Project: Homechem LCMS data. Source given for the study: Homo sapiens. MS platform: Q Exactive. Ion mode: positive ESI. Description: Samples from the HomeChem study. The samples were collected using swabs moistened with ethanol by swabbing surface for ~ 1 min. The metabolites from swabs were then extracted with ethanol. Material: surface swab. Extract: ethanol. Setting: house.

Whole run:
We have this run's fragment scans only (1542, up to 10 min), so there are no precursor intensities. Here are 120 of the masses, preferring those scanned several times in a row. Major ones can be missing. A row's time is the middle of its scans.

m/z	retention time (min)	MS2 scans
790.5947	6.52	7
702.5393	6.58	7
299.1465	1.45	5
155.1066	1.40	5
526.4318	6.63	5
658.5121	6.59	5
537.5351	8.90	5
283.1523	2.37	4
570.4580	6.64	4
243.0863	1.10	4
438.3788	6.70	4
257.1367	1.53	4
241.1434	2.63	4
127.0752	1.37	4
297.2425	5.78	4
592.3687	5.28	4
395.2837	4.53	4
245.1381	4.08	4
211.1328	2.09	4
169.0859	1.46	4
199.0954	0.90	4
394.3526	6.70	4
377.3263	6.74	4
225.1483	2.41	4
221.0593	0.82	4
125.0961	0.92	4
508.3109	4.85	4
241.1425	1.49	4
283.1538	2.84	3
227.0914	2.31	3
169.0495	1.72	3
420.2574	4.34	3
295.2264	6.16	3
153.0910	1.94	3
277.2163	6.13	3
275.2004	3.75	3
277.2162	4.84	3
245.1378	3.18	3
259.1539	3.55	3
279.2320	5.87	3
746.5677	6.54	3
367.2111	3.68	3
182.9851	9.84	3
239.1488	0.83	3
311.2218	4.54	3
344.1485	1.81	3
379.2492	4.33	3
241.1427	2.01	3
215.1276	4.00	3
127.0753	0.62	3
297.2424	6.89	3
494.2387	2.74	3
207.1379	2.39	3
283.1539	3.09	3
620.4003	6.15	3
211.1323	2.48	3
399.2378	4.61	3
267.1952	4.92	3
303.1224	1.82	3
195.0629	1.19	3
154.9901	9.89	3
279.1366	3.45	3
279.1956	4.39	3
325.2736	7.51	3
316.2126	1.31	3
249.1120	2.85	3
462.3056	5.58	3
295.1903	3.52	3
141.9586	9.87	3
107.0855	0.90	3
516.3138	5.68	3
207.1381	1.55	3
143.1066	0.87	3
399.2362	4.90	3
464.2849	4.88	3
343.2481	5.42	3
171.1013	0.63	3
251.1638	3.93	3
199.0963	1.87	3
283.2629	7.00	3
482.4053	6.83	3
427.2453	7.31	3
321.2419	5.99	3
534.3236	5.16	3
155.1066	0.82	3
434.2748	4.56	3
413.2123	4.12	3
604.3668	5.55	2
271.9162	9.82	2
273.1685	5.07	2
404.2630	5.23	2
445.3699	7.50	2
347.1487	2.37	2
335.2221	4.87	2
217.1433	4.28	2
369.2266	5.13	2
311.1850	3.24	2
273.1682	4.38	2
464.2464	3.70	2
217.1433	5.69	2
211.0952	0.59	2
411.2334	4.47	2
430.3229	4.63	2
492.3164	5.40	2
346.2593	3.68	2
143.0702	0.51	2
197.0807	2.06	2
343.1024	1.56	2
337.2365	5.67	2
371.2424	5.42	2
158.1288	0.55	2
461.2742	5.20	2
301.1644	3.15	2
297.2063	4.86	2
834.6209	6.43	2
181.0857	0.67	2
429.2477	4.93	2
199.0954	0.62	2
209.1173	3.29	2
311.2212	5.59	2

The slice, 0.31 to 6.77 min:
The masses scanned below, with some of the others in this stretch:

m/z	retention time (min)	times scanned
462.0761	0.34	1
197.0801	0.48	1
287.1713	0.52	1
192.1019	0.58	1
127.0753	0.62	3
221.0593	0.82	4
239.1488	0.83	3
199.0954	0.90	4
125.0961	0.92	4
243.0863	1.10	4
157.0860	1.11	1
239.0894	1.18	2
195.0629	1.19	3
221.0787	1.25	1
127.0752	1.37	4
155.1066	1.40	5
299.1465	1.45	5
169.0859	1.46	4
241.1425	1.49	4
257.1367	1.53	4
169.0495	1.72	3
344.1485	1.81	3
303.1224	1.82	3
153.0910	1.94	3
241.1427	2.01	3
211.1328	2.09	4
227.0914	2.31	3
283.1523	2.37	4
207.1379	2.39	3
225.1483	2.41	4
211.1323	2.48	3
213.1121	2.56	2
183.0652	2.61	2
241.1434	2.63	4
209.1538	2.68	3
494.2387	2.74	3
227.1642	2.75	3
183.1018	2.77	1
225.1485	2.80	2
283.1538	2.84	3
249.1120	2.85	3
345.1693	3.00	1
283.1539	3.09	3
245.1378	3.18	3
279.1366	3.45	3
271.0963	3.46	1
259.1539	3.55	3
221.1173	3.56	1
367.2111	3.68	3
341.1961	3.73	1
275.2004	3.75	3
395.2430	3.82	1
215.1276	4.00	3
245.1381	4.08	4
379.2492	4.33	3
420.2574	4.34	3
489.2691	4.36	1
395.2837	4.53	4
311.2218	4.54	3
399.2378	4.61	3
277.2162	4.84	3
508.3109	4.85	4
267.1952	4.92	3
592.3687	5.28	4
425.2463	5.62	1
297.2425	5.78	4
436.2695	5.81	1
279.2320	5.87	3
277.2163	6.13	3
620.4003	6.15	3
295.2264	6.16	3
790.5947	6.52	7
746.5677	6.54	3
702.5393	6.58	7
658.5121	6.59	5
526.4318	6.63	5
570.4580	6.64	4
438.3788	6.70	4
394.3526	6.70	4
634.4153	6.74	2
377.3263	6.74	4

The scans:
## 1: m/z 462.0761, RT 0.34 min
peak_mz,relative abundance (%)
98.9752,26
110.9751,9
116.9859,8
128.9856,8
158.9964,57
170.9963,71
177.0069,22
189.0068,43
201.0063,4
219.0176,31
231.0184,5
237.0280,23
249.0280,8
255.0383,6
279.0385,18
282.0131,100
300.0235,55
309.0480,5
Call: Neutral losses: C6H10O5 to 300.0235, C6H12O6 to 282.0131. No confident formula. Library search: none.

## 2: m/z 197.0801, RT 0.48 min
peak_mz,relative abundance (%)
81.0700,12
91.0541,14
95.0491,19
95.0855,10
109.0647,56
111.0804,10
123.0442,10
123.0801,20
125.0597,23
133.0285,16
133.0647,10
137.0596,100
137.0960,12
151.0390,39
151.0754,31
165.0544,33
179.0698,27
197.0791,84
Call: Neutral losses: CH4O to 165.0544, CH2O2 to 151.0754, C2H6O to 151.0390, C2H4O2 to 137.0596. Formula candidates: C10H13O4+ 0.89. If right, neutral C10H12O4, [M+H]+. Under C10H13O4+: assigned ions: 179.0698 C10H11O3+, 165.0544 C9H9O3+, 151.0754 C9H11O2+, 151.0390 C8H7O3+, 137.0596 C8H9O2+, 133.0647 C9H9O+, 133.0285 C8H5O2+, 125.0597 C7H9O2+, 123.0442 C7H7O2+, 111.0804 C7H11O+, 109.0647 C7H9O+, 95.0855 C7H11+, 95.0491 C6H7O+, 91.0541 C7H7+, 81.0700 C6H9+. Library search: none.

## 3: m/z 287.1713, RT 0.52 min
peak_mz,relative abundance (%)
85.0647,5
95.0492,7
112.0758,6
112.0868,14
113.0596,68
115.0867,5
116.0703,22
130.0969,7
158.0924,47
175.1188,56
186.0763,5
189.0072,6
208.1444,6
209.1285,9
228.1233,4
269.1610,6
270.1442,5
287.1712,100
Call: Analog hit: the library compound | CCCC=CC(=O)NC(CCCNC(=N)N)C(=O)O | [M+H]+ | delta +15.9949 | +O. Formula C12H22N4O4, [M+H]+. Probably an extra oxygen (hydroxylated or oxidized form); the site is not known. The scaffold is a hypothesis.
Fragment ions:
- 287.1712 C12H23N4O4+ precursor
- 270.1442 C12H20N3O4+ (loss of NH3)
- 269.1610 C12H21N4O3+ (loss of H2O)
- 228.1233 C11H18NO4+ (loss of CH5N3)
- 209.1285 C11H17N2O2+ (loss of CH6N2O2)
- 208.1444 C11H18N3O+ (loss of CH5NO3)
- 175.1188 C6H15N4O2+
- 158.0924 C6H12N3O2+
- 130.0969 C5H12N3O+
- 116.0703 C5H10NO2+
- 115.0867 C5H11N2O+
- 113.0596 C6H9O2+
- 112.0868 C5H10N3+
- 95.0492 C6H7O+
- 85.0647 C5H9O+

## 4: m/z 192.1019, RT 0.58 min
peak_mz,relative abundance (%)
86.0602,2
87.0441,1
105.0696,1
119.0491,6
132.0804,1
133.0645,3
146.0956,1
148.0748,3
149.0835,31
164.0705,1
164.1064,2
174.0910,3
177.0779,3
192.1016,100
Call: Ion formula C11H14NO2+; adduct and structure open.
Fragment ions:
- 192.1016 C11H14NO2+ precursor
- 177.0779 C10H11NO2+•
- 174.0910 C11H12NO+ (loss of H2O)
- 164.1064 C10H14NO+ (loss of CO)
- 149.0835 C9H11NO+•
- 148.0748 C9H10NO+ (loss of C2H4O)
- 133.0645 C9H9O+ (loss of C2H5NO)
- 119.0491 C8H7O+ (loss of C3H7NO)
- 86.0602 C4H8NO+

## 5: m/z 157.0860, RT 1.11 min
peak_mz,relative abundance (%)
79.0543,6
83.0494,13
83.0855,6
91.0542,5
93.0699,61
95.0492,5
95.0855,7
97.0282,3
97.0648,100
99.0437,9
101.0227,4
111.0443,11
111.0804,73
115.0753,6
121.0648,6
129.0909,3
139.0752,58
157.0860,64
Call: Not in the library, but it fragments like Terrein (CC=CC1=CC(=O)C(O)C1O) offset by +2.0157 = +H2. Ion C8H13O3+, neutral C8H12O3. The scaffold is a hypothesis.
Fragment ions:
- 157.0860 C8H13O3+ precursor
- 139.0752 C8H11O2+ (loss of H2O)
- 129.0909 C7H13O2+ (loss of CO)
- 121.0648 C8H9O+ (loss of 2 H2O)
- 111.0804 C7H11O+ (loss of CH2O2)
- 111.0443 C6H7O2+ (loss of C2H6O)
- 97.0648 C6H9O+ (loss of C2H4O2)
- 95.0855 C7H11+ (loss of CH2O3)
- 95.0492 C6H7O+ (loss of C2H6O2)
- 93.0699 C7H9+ (loss of CH2O2 + H2O)
- 91.0542 C7H7+
- 83.0855 C6H11+ (loss of C2H2O3)
- 79.0543 C6H7+ (loss of C2H6O3)

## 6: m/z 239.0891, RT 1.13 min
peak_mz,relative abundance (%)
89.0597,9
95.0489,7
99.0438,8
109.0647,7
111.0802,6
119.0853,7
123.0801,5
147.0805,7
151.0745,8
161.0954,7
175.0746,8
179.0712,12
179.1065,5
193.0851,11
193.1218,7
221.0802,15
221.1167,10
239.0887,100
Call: C10H16NaO5+; most likely C10H16O5 as [M+Na]+. No structure assigned.
Fragment ions:
- 239.0887 C10H16NaO5+ precursor
- 179.0712 C10H11O3+
- 151.0745 C9H11O2+
- 147.0805 C10H11O+
- 119.0853 C9H11+
- 111.0802 C7H11O+
- 109.0647 C7H9O+
- 99.0438 C5H7O2+
- 95.0489 C6H7O+
- 89.0597 C4H9O2+

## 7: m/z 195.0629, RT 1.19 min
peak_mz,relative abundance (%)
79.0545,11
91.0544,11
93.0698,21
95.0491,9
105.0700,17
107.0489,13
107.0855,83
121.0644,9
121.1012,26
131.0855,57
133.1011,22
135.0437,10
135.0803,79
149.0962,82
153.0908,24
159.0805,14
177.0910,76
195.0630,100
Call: Ion formula probably C8H12NaO4+.

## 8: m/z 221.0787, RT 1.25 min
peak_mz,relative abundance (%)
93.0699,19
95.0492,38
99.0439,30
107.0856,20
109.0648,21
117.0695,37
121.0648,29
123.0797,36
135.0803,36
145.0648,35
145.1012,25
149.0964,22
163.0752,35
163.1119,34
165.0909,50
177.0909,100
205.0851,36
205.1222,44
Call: C10H14NaO4+; most likely C10H14O4 as [M+Na]+. No structure assigned. A better scan would help confirm this.
Fragment ions:
- 163.0752 C10H11O2+
- 145.0648 C10H9O+
- 121.0648 C8H9O+
- 117.0695 C9H9+
- 109.0648 C7H9O+
- 107.0856 C8H11+
- 99.0439 C5H7O2+
- 95.0492 C6H7O+
- 93.0699 C7H9+

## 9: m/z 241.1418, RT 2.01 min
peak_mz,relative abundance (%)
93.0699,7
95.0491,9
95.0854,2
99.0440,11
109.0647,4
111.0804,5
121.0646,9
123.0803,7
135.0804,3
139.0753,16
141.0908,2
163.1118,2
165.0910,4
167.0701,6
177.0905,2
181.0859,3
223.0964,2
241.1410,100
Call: Ion C9H17N6O2+; neutral C9H16N6O2, RDBE 5; structure open.
Fragment ions:
- 241.1410 C9H17N6O2+ precursor
- 99.0440 C5H7O2+

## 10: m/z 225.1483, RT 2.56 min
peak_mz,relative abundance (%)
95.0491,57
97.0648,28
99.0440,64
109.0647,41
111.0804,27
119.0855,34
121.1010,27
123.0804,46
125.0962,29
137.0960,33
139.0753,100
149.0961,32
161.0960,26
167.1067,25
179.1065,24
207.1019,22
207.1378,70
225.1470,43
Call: C13H21O3+; most likely C13H20O3 as [M+H]+. No structure assigned.
Fragment ions:
- 225.1470 C13H21O3+ precursor
- 207.1378 C13H19O2+ (loss of H2O)
- 179.1065 C11H15O2+ (loss of C2H6O)
- 167.1067 C10H15O2+ (loss of C3H6O)
- 161.0960 C11H13O+
- 149.0961 C10H13O+ (loss of C3H8O2)
- 139.0753 C8H11O2+ (loss of C5H10O)
- 137.0960 C9H13O+ (loss of C4H8O2)
- 119.0855 C9H11+
- 111.0804 C7H11O+
- 109.0647 C7H9O+
- 99.0440 C5H7O2+
- 97.0648 C6H9O+
- 95.0491 C6H7O+

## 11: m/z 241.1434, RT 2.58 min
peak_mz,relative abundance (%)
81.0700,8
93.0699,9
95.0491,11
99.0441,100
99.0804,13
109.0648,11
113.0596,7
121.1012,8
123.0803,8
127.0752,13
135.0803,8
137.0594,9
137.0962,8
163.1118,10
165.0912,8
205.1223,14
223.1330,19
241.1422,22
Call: Ion formula C13H21O4+; adduct and structure open.
Structure candidates for C13H20O4 [M+H]+, most likely first:
- tridecane-2,5,8,11-tetrone, CCC(=O)CCC(=O)CCC(=O)CCC(C)=O, p=0.10
- tridecane-2,5,8,12-tetrone, CC(=O)CCCC(=O)CCC(=O)CCC(C)=O, p=0.06
- tridecane-2,5,9,12-tetrone, CC(=O)CCC(=O)CCCC(=O)CCC(C)=O, p=0.06
- something else, p=0.78
Fragment ions:
- 241.1422 C13H21O4+ precursor
- 223.1330 C13H19O3+ (loss of H2O)
- 205.1223 C13H17O2+ (loss of 2 H2O)
- 165.0912 C10H13O2+ (loss of C3H8O2)
- 163.1118 C11H15O+ (loss of C2H6O3)
- 137.0962 C9H13O+
- 137.0594 C8H9O2+
- 127.0752 C7H11O2+
- 113.0596 C6H9O2+
- 109.0648 C7H9O+
- 99.0804 C6H11O+
- 99.0441 C5H7O2+
- 95.0491 C6H7O+
- 93.0699 C7H9+
- 81.0700 C6H9+

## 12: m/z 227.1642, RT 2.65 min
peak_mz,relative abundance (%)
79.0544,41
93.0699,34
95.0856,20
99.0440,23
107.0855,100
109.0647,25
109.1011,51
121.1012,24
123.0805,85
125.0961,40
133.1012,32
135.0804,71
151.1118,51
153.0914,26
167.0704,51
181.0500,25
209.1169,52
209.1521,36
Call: C13H23O3+; most likely C13H22O3 as [M+H]+. No structure assigned.
Fragment ions:
- 153.0914 C9H13O2+ (loss of C4H10O)
- 151.1118 C10H15O+ (loss of C3H8O2)
- 109.1011 C8H13+
- 109.0647 C7H9O+
- 107.0855 C8H11+
- 99.0440 C5H7O2+
- 95.0856 C7H11+
- 93.0699 C7H9+
- 79.0544 C6H7+

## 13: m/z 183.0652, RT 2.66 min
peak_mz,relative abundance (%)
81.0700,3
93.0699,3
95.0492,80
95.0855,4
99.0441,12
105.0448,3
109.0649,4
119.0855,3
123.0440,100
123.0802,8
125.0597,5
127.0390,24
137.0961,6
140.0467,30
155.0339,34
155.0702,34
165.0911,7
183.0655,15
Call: C9H11O4+; most likely C9H10O4 as [M+H]+. No structure assigned.
Structure candidates for C9H10O4 [M+H]+, most likely first:
- Syringaldehyde, COc1cc(C=O)cc(OC)c1O, p=0.23
- 3-ethyl-2-hydroxy-5-methoxycyclohexa-2,5-diene-1,4-dione, CCC1=C(O)C(=O)C=C(OC)C1=O, p=0.13
- 2-ethoxy-5-methoxycyclohexa-2,5-diene-1,4-dione, CCOC1=CC(=O)C(OC)=CC1=O, p=0.12
- 2-ethoxy-6-methoxycyclohexa-2,5-diene-1,4-dione, CCOC1=CC(=O)C=C(OC)C1=O, p=0.04
- 4-methoxy-5-(oxolan-2-ylidene)furan-2-one, COC1=CC(=O)OC1=C1CCCO1, p=0.04
- something else, p=0.44
Fragment ions:
- 183.0655 C9H11O4+ precursor
- 155.0702 C8H11O3+ (loss of CO)
- 155.0339 C7H7O4+ (loss of C2H4)
- 140.0467 C7H8O3+•
- 127.0390 C6H7O3+ (loss of C3H4O)
- 125.0597 C7H9O2+ (loss of C2H2O2)
- 123.0440 C7H7O2+ (loss of C2H4O2)
- 109.0649 C7H9O+ (loss of C2H2O3)
- 99.0441 C5H7O2+ (loss of C4H4O2)
- 95.0492 C6H7O+ (loss of C3H4O3)

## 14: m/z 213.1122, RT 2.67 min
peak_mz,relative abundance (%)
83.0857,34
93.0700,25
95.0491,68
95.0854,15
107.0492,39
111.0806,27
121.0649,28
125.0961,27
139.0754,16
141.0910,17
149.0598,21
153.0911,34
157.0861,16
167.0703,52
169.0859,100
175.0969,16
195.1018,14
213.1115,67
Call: Ion formula C11H17O4+; adduct and structure open.
Fragment ions:
- 213.1115 C11H17O4+ precursor
- 195.1018 C11H15O3+ (loss of H2O)
- 175.0969 C8H15O4+ (loss of C3H2)
- 169.0859 C9H13O3+ (loss of C2H4O)
- 167.0703 C9H11O3+ (loss of C2H6O)
- 157.0861 C8H13O3+ (loss of C3H4O)
- 153.0911 C9H13O2+ (loss of C2H4O2)
- 149.0598 C9H9O2+
- 141.0910 C8H13O2+ (loss of C3H4O2)
- 139.0754 C8H11O2+ (loss of C3H6O2)
- 121.0649 C8H9O+ (loss of C3H8O3)
- 111.0806 C7H11O+
- 107.0492 C7H7O+
- 95.0854 C7H11+
- 95.0491 C6H7O+
- 93.0700 C7H9+
- 83.0857 C6H11+

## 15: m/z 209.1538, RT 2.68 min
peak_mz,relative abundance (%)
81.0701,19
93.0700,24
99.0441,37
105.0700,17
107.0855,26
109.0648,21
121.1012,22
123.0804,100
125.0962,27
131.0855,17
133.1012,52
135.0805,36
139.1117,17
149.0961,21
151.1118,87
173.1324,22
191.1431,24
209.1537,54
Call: Ion formula C13H21O2+; adduct and structure open.
Fragment ions:
- 209.1537 C13H21O2+ precursor
- 191.1431 C13H19O+ (loss of H2O)
- 173.1324 C13H17+ (loss of 2 H2O)
- 151.1118 C10H15O+ (loss of C3H6O)
- 149.0961 C10H13O+ (loss of C3H8O)
- 139.1117 C9H15O+ (loss of C4H6O)
- 131.0855 C10H11+
- 109.0648 C7H9O+
- 107.0855 C8H11+
- 105.0700 C8H9+
- 99.0441 C5H7O2+
- 93.0700 C7H9+
- 81.0701 C6H9+

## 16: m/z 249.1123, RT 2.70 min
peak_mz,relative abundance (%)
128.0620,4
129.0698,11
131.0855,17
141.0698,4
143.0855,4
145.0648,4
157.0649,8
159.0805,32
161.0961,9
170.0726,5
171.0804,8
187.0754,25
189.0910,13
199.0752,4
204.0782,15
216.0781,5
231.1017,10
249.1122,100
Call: Ion formula C14H17O4+; adduct and structure open.
Fragment ions:
- 249.1122 C14H17O4+ precursor
- 231.1017 C14H15O3+ (loss of H2O)
- 216.0781 C13H12O3+•
- 204.0782 C12H12O3+•
- 199.0752 C13H11O2+
- 189.0910 C12H13O2+ (loss of C2H4O2)
- 187.0754 C12H11O2+ (loss of C2H6O2)
- 171.0804 C12H11O+ (loss of C2H6O3)
- 170.0726 C12H10O+•
- 161.0961 C11H13O+ (loss of C3H4O3)
- 159.0805 C11H11O+ (loss of C3H6O3)
- 157.0649 C11H9O+ (loss of C3H8O3)
- 145.0648 C10H9O+
- 143.0855 C11H11+
- 141.0698 C11H9+
- 131.0855 C10H11+
- 129.0698 C10H9+
- 128.0620 C10H8+•

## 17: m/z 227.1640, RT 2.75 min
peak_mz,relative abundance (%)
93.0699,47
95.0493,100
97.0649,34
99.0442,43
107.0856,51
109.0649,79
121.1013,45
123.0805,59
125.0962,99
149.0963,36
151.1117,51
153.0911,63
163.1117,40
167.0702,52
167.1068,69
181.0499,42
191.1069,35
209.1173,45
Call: C13H23O3+; most likely C13H22O3 as [M+H]+. No structure assigned.
Structure candidates for C13H22O3 [M+H]+, most likely first:
- CC1=CC(O)CC(C)(C)C1(O)C=CC(C)O, p=0.10
- something else, p=0.90
Fragment ions:
- 167.1068 C10H15O2+ (loss of C3H8O)
- 163.1117 C11H15O+
- 153.0911 C9H13O2+ (loss of C4H10O)
- 151.1117 C10H15O+ (loss of C3H8O2)
- 149.0963 C10H13O+
- 109.0649 C7H9O+
- 107.0856 C8H11+
- 99.0442 C5H7O2+
- 97.0649 C6H9O+
- 95.0493 C6H7O+
- 93.0699 C7H9+

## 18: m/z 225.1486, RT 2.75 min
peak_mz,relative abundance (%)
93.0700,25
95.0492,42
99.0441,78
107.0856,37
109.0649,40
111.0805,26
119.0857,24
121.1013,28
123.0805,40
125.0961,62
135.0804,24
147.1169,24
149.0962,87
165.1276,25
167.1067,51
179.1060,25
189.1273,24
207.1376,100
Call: C13H21O3+; most likely C13H20O3 as [M+H]+. No structure assigned.
Fragment ions:
- 207.1376 C13H19O2+ (loss of H2O)
- 189.1273 C13H17O+ (loss of 2 H2O)
- 179.1060 C11H15O2+ (loss of C2H6O)
- 167.1067 C10H15O2+ (loss of C3H6O)
- 165.1276 C11H17O+ (loss of C2H4O2)
- 149.0962 C10H13O+ (loss of C3H8O2)
- 147.1169 C11H15+ (loss of C2H6O3)
- 119.0857 C9H11+
- 111.0805 C7H11O+
- 109.0649 C7H9O+
- 107.0856 C8H11+
- 99.0441 C5H7O2+
- 95.0492 C6H7O+
- 93.0700 C7H9+

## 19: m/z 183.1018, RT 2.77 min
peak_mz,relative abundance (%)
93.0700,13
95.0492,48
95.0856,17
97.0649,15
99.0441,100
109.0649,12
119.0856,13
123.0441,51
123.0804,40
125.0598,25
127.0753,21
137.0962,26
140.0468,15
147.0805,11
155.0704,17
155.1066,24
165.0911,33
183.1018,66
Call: Ion formula C10H15O3+; adduct and structure open.
Fragment ions:
- 183.1018 C10H15O3+ precursor
- 165.0911 C10H13O2+ (loss of H2O)
- 155.1066 C9H15O2+ (loss of CO)
- 155.0704 C8H11O3+ (loss of C2H4)
- 147.0805 C10H11O+ (loss of 2 H2O)
- 140.0468 C7H8O3+•
- 137.0962 C9H13O+ (loss of CH2O2)
- 127.0753 C7H11O2+ (loss of C3H4O)
- 125.0598 C7H9O2+ (loss of C3H6O)
- 123.0441 C7H7O2+ (loss of C3H8O)
- 119.0856 C9H11+ (loss of CH2O2 + H2O)
- 109.0649 C7H9O+ (loss of C3H6O2)
- 99.0441 C5H7O2+ (loss of C5H8O)
- 97.0649 C6H9O+ (loss of C4H6O2)
- 95.0856 C7H11+ (loss of C3H4O3)
- 95.0492 C6H7O+ (loss of C4H8O2)
- 93.0700 C7H9+ (loss of C3H6O3)

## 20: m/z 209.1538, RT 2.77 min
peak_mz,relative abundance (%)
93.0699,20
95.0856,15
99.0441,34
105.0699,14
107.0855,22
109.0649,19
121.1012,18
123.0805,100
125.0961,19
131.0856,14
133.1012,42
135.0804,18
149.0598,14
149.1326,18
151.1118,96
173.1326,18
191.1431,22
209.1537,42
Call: Ion formula C13H21O2+; adduct and structure open.
Fragment ions:
- 209.1537 C13H21O2+ precursor
- 191.1431 C13H19O+ (loss of H2O)
- 173.1326 C13H17+ (loss of 2 H2O)
- 151.1118 C10H15O+ (loss of C3H6O)
- 149.1326 C11H17+ (loss of C2H4O2)
- 131.0856 C10H11+
- 109.0649 C7H9O+
- 107.0855 C8H11+
- 105.0699 C8H9+
- 99.0441 C5H7O2+
- 95.0856 C7H11+
- 93.0699 C7H9+

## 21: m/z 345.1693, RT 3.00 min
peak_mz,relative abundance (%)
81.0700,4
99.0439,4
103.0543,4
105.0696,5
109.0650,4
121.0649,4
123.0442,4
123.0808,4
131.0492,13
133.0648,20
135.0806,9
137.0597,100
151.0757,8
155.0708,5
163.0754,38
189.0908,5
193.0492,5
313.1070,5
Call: Ion formula C20H25O5+; adduct and structure open.
Fragment ions:
- 193.0492 C10H9O4+
- 189.0908 C12H13O2+
- 163.0754 C10H11O2+
- 155.0708 C8H11O3+
- 151.0757 C9H11O2+
- 137.0597 C8H9O2+
- 133.0648 C9H9O+
- 131.0492 C9H7O+
- 123.0442 C7H7O2+
- 109.0650 C7H9O+
- 105.0696 C8H9+
- 99.0439 C5H7O2+

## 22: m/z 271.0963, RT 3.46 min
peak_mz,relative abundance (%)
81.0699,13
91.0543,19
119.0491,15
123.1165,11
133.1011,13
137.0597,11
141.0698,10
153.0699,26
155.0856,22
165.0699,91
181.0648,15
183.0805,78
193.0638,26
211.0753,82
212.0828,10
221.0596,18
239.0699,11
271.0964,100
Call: Ion formula C16H15O4+; adduct and structure open. Class: Stilbenes.
Fragment ions:
- 271.0964 C16H15O4+ precursor
- 239.0699 C15H11O3+ (loss of CH4O)
- 221.0596 C15H9O2+
- 212.0828 C14H12O2+•
- 211.0753 C14H11O2+ (loss of C2H4O2)
- 193.0638 C14H9O+ (loss of C2H6O3)
- 183.0805 C13H11O+ (loss of C3H4O3)
- 181.0648 C13H9O+ (loss of C3H6O3)
- 165.0699 C13H9+
- 155.0856 C12H11+
- 153.0699 C12H9+
- 141.0698 C11H9+
- 137.0597 C8H9O2+
- 119.0491 C8H7O+
- 91.0543 C7H7+
- 81.0699 C6H9+

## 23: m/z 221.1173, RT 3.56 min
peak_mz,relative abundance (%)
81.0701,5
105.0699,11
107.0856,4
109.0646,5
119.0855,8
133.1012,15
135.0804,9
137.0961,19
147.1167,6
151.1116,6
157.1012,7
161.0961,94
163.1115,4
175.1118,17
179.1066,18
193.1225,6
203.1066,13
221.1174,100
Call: Ion formula C13H17O3+; adduct and structure open.
Fragment ions:
- 221.1174 C13H17O3+ precursor
- 203.1066 C13H15O2+ (loss of H2O)
- 193.1225 C12H17O2+ (loss of CO)
- 179.1066 C11H15O2+ (loss of C2H2O)
- 175.1118 C12H15O+ (loss of CH2O2)
- 163.1115 C11H15O+ (loss of C2H2O2)
- 161.0961 C11H13O+ (loss of C2H4O2)
- 157.1012 C12H13+ (loss of CH2O2 + H2O)
- 151.1116 C10H15O+ (loss of C3H2O2)
- 147.1167 C11H15+ (loss of C2H2O3)
- 137.0961 C9H13O+ (loss of C4H4O2)
- 119.0855 C9H11+
- 109.0646 C7H9O+
- 107.0856 C8H11+
- 105.0699 C8H9+
- 81.0701 C6H9+

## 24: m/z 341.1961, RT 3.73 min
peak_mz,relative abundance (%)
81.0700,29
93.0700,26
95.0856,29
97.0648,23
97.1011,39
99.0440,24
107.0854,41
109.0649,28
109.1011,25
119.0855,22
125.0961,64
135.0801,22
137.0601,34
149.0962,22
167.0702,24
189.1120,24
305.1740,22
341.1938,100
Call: Ion formula C18H29O6+; adduct and structure open.
Fragment ions:
- 341.1938 C18H29O6+ precursor
- 305.1740 C18H25O4+ (loss of 2 H2O)
- 189.1120 C9H17O4+
- 167.0702 C9H11O3+
- 149.0962 C10H13O+
- 137.0601 C8H9O2+
- 119.0855 C9H11+
- 109.1011 C8H13+
- 109.0649 C7H9O+
- 107.0854 C8H11+
- 99.0440 C5H7O2+
- 97.1011 C7H13+
- 97.0648 C6H9O+
- 95.0856 C7H11+
- 93.0700 C7H9+
- 81.0700 C6H9+

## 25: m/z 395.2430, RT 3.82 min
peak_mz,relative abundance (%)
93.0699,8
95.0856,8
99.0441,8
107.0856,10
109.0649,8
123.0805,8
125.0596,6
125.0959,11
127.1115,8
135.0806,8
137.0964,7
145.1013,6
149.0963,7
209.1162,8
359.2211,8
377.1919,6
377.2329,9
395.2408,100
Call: Ion formula probably C22H35O6+.
Fragment ions:
- 395.2408 C22H35O6+ precursor
- 377.2329 C22H33O5+ (loss of H2O)
- 359.2211 C22H31O4+ (loss of 2 H2O)
- 209.1162 C12H17O3+
- 149.0963 C10H13O+
- 145.1013 C11H13+
- 137.0964 C9H13O+
- 127.1115 C8H15O+
- 125.0596 C7H9O2+
- 109.0649 C7H9O+
- 107.0856 C8H11+
- 99.0441 C5H7O2+
- 95.0856 C7H11+
- 93.0699 C7H9+

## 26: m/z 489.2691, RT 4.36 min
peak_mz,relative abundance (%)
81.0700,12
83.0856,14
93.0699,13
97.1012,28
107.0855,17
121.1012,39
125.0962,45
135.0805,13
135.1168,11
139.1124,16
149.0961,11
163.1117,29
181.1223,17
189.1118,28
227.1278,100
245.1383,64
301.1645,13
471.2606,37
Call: Ion formula C24H41O10+; adduct and structure open.
Fragment ions:
- 471.2606 C24H39O9+ (loss of H2O)
- 301.1645 C15H25O6+
- 245.1383 C12H21O5+
- 227.1278 C12H19O4+
- 189.1118 C9H17O4+
- 181.1223 C11H17O2+
- 163.1117 C11H15O+
- 149.0961 C10H13O+
- 139.1124 C9H15O+
- 135.1168 C10H15+
- 107.0855 C8H11+
- 97.1012 C7H13+
- 93.0699 C7H9+
- 83.0856 C6H11+
- 81.0700 C6H9+

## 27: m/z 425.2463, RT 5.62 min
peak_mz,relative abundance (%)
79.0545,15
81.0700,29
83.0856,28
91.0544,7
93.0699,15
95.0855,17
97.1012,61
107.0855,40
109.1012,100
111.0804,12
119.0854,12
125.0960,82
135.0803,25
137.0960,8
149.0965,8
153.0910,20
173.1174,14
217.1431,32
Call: Fragments with one fitting formula: 173.1174 C9H17O3+, 149.0965 C10H13O+, 137.0960 C9H13O+, 119.0854 C9H11+, 111.0804 C7H11O+, 109.1012 C8H13+, 107.0855 C8H11+, 97.1012 C7H13+, 95.0855 C7H11+, 93.0699 C7H9+, 91.0544 C7H7+, 83.0856 C6H11+, 81.0700 C6H9+, 79.0545 C6H7+. Formula candidates: C22H37N2O4S+ 0.33. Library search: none.

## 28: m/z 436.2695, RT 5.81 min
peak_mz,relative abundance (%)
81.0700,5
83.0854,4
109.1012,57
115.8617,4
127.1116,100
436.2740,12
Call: Ion formula probably C24H38NO6+. This ion alone may not settle the call.
Fragment ions:
- 436.2740 C24H38NO6+ precursor
- 127.1116 C8H15O+
- 109.1012 C8H13+
- 83.0854 C6H11+
- 81.0700 C6H9+

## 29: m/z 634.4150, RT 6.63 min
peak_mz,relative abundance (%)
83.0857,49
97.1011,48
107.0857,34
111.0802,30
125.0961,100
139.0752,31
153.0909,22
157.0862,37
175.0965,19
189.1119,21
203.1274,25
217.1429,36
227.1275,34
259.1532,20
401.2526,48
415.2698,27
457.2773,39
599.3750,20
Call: C32H60NO11+; most likely C32H56O11 as [M+NH4]+. No structure assigned.
Fragment ions:
- 457.2773 C24H41O8+
- 415.2698 C22H39O7+
- 401.2526 C21H37O7+
- 259.1532 C13H23O5+
- 227.1275 C12H19O4+
- 217.1429 C11H21O4+
- 203.1274 C10H19O4+
- 189.1119 C9H17O4+
- 175.0965 C8H15O4+
- 157.0862 C8H13O3+
- 153.0909 C9H13O2+
- 139.0752 C8H11O2+
- 111.0802 C7H11O+
- 107.0857 C8H11+
- 97.1011 C7H13+
- 83.0857 C6H11+

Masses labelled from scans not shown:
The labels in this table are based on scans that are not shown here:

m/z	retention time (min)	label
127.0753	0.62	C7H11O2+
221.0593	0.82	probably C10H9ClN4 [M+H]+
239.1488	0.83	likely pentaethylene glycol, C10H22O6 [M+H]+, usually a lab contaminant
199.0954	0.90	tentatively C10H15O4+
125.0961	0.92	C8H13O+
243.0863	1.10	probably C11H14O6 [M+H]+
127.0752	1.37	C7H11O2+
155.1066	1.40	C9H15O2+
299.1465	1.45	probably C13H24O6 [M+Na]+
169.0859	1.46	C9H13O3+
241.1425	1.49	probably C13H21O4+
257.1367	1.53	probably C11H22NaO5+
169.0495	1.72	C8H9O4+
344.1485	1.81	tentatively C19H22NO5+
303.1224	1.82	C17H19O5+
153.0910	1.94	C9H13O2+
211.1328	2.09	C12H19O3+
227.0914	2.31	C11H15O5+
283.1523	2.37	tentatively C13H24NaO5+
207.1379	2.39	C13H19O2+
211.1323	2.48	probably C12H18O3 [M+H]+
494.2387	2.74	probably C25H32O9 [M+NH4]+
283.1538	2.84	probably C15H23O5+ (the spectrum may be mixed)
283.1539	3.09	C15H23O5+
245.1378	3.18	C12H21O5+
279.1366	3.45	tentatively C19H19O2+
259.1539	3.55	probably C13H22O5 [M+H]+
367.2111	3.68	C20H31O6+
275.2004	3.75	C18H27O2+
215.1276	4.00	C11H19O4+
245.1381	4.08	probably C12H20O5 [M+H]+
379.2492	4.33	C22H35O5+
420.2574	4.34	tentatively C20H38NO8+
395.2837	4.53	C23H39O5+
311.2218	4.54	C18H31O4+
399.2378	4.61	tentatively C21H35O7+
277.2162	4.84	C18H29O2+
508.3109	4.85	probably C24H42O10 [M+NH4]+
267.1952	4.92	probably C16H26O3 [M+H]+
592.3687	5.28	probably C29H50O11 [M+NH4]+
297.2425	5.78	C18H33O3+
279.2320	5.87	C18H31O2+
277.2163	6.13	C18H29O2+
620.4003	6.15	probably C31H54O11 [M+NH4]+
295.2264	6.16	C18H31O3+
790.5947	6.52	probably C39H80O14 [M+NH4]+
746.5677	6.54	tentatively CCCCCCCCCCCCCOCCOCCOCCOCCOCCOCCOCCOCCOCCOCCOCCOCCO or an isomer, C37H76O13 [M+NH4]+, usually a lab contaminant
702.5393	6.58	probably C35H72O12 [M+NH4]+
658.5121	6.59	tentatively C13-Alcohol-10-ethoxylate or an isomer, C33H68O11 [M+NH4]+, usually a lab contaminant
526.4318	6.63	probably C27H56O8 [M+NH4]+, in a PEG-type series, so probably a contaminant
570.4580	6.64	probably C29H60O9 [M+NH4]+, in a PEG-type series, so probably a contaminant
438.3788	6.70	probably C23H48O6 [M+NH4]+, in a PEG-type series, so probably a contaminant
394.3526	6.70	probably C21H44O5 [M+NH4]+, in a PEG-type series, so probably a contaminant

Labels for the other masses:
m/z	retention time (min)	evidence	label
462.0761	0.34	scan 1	unknown
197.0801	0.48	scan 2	unknown
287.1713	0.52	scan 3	probably C12H22N4O4 [M+H]+
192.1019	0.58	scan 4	C11H14NO2+
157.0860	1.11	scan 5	C8H13O3+
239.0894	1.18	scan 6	probably C10H16O5 [M+Na]+
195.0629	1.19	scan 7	tentatively C8H12NaO4+
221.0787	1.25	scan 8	probably C10H14O4 [M+Na]+
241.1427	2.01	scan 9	C9H17N6O2+
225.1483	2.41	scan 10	probably C13H20O3 [M+H]+
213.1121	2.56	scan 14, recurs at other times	C11H17O4+ (perhaps background, or a peak's tail)
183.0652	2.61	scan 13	probably C9H10O4 [M+H]+
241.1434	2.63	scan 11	C13H21O4+
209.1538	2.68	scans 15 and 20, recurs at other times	C13H21O2+ (perhaps background, or a peak's tail)
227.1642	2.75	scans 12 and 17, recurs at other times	probably C13H22O3 [M+H]+ (perhaps background, or a peak's tail)
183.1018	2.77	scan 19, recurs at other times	C10H15O3+ (perhaps background, or a peak's tail)
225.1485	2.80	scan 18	probably C13H20O3 [M+H]+
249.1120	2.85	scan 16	C14H17O4+
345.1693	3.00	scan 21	C20H25O5+
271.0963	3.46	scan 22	C16H15O4+
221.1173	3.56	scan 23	C13H17O3+
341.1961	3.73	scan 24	C18H29O6+
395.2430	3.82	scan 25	tentatively C22H35O6+
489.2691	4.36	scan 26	C24H41O10+
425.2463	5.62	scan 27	unknown
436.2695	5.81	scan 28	tentatively C24H38NO6+
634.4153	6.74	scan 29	probably C32H56O11 [M+NH4]+
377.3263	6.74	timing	probably [M+H]+ of the molecule that gives 394.3526 (C21H44O5), in a PEG-type series, so probably a contaminant

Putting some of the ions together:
- At 6.70 min, 2 masses probably come from one molecule, C21H44O5, in a PEG-type series, so probably a contaminant: 394.3526 [M+NH4]+ and 377.3263 [M+H]+.